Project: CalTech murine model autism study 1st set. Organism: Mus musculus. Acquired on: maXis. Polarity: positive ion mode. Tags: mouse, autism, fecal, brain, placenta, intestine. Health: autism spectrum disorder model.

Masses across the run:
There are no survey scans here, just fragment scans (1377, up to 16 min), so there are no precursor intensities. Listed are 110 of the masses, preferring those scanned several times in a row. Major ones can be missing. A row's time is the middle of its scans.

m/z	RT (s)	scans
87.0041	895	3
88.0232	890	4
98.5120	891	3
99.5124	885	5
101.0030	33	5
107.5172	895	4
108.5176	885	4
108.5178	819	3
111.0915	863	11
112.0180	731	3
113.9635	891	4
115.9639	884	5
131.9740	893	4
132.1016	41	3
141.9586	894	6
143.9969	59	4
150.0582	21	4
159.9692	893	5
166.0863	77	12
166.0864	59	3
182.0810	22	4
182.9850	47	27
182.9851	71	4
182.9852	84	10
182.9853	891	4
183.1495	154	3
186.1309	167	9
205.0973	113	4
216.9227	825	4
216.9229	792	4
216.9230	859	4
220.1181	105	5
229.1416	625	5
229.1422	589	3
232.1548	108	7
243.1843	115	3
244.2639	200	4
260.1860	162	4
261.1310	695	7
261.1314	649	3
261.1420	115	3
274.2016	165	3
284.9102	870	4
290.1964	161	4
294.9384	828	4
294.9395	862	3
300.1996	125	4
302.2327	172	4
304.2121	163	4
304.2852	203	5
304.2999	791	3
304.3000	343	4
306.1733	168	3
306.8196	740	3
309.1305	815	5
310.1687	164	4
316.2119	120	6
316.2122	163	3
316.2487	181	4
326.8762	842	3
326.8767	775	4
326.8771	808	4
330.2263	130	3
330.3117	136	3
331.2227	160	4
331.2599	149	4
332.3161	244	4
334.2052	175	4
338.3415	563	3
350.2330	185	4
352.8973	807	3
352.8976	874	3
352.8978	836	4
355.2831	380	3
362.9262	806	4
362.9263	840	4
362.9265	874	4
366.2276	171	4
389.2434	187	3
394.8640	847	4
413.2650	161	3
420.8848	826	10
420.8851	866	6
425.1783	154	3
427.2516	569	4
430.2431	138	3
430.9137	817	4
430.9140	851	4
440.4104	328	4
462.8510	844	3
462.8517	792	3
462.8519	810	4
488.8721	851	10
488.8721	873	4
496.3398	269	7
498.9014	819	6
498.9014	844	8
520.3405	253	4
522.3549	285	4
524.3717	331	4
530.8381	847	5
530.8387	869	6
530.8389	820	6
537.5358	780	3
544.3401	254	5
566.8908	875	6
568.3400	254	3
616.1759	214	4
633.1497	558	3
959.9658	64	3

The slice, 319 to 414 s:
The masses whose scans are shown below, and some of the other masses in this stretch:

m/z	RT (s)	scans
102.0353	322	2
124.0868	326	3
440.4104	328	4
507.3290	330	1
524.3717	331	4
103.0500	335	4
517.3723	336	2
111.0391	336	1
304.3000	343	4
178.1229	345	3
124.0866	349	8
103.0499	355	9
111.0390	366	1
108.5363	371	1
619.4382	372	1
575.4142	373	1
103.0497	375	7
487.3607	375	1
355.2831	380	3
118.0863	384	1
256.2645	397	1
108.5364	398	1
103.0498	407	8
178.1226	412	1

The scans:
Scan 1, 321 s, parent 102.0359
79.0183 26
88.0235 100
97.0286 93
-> No confident formula. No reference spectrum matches.

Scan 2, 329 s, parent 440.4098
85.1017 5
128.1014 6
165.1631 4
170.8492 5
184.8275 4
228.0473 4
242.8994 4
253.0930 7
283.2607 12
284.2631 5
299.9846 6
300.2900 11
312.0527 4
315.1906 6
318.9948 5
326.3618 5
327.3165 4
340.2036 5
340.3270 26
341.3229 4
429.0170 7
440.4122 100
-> No confident formula. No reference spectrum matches.

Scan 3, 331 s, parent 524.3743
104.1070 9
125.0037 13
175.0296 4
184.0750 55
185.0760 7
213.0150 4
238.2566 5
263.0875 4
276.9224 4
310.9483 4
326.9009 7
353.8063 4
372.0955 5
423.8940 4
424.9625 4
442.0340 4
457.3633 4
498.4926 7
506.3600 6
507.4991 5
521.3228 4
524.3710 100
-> Composition C26H55NO7P+; not identified further. (p = 0.97). Class: Glycerophospholipids. A better scan would help confirm this.
Annotated peaks:
  m/z 104.1070 C5H14NO+
  m/z 184.0750 C12H10NO+
  m/z 213.0150 C5H10O7P+
  m/z 506.3600 C26H53NO6P+ loss of H2O
  m/z 524.3710 C26H55NO7P+ precursor

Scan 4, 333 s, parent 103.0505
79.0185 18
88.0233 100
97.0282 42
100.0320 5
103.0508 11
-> Ion formula probably C3H7N2O2+. Much of the strong signal is not assigned to this ion.

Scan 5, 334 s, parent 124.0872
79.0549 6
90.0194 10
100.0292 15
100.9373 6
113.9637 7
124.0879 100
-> Ion formula probably C6H10N3+. A better scan would help confirm this.

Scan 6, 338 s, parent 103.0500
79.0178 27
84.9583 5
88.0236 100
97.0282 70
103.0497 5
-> Ion formula probably C3H7N2O2+. A better scan would help confirm this. Much of the strong signal is not assigned to this ion.

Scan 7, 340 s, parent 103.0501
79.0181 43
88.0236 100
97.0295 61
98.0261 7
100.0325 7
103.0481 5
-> Ion formula probably C3H7N2O2+. A better scan would help confirm this. Much of the strong signal is not assigned to this ion.

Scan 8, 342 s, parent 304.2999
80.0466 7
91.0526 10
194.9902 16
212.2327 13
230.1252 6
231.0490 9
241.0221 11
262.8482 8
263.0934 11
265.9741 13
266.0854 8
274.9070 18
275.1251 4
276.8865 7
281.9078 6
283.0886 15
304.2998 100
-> Ion formula probably C21H38N+. A better scan would help confirm this.

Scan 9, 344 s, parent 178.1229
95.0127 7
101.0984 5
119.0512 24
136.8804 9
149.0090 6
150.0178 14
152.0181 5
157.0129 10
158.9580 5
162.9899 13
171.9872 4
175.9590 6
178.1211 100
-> Ion formula probably C11H16NO+. A better scan would help confirm this.

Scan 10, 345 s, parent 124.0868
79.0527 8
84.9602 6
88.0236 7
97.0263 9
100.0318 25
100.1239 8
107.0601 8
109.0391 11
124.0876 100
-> Likely formula C6H9N3 ([M+H]+, ion C6H10N3+).

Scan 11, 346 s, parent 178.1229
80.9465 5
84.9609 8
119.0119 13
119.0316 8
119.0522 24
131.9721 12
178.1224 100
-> Ion formula probably C11H16NO+. A better scan would help confirm this.

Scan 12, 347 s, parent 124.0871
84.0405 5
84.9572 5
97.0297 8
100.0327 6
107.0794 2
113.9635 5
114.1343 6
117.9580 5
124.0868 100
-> Ion formula probably C6H10N3+. A better scan would help confirm this.

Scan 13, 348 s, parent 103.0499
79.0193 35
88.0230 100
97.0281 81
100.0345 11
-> Ion formula probably C3H7N2O2+. A better scan would help confirm this. Much of the strong signal is not assigned to this ion.

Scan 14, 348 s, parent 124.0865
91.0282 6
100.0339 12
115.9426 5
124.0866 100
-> Likely formula C6H9N3 ([M+H]+, ion C6H10N3+).

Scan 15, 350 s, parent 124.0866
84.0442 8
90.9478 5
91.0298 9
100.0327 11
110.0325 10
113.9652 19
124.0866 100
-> Ion formula probably C6H10N3+. A better scan would help confirm this.

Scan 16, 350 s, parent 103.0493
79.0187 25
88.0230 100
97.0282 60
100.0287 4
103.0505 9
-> Ion formula probably C3H7N2O2+. A better scan would help confirm this. Much of the strong signal is not assigned to this ion.

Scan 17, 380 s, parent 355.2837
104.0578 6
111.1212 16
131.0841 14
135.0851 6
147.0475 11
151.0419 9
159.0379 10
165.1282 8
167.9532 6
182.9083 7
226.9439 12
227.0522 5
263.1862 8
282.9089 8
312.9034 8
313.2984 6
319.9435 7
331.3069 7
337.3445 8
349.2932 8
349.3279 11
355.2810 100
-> Composition C21H39O4+; not identified further. A better scan would help confirm this.

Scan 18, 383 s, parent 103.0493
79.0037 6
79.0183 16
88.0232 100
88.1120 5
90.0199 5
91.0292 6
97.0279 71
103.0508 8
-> Ion formula probably C3H7N2O2+. A better scan would help confirm this. Much of the strong signal is not assigned to this ion.

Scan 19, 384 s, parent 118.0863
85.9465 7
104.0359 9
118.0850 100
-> Ion formula probably C5H12NO2+. A better scan would help confirm this.

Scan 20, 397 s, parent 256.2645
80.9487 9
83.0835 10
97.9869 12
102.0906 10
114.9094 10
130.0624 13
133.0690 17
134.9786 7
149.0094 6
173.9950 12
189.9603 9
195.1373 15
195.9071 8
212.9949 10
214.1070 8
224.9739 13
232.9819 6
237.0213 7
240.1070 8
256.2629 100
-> Ion formula probably C16H34NO+. A better scan would help confirm this.

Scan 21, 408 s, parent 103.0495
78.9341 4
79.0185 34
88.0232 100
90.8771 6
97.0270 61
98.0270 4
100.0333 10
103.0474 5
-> Ion formula probably C3H7N2O2+. A better scan would help confirm this. Much of the strong signal is not assigned to this ion.

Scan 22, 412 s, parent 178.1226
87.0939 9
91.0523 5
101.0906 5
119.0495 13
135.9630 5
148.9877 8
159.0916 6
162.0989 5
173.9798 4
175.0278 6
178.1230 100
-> Ion formula probably C11H16NO+.

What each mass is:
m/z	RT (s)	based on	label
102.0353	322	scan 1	no label
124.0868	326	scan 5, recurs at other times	tentatively C6H10N3+ (perhaps background, or a peak's tail)
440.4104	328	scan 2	no label
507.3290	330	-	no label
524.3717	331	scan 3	probably C26H55NO7P+
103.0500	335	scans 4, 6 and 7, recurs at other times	tentatively C3H7N2O2+ (the spectrum may be mixed) (perhaps background, or a peak's tail)
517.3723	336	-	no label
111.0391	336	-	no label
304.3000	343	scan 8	tentatively C21H38N+
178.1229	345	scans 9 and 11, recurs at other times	tentatively C11H16NO+ (perhaps background, or a peak's tail)
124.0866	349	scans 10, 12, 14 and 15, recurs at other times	probably C6H9N3 [M+H]+ (perhaps background, or a peak's tail)
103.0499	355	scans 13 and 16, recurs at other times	tentatively C3H7N2O2+ (the spectrum may be mixed) (perhaps background, or a peak's tail)
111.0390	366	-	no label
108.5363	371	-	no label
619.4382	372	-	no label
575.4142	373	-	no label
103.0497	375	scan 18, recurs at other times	tentatively C3H7N2O2+ (the spectrum may be mixed) (perhaps background, or a peak's tail)
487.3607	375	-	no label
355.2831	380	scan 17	probably C21H39O4+
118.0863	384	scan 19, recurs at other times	tentatively C5H12NO2+ (perhaps background, or a peak's tail)
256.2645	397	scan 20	tentatively C16H34NO+
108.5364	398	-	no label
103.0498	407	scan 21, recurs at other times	tentatively C3H7N2O2+ (the spectrum may be mixed) (perhaps background, or a peak's tail)
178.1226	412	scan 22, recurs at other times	tentatively C11H16NO+ (perhaps background, or a peak's tail)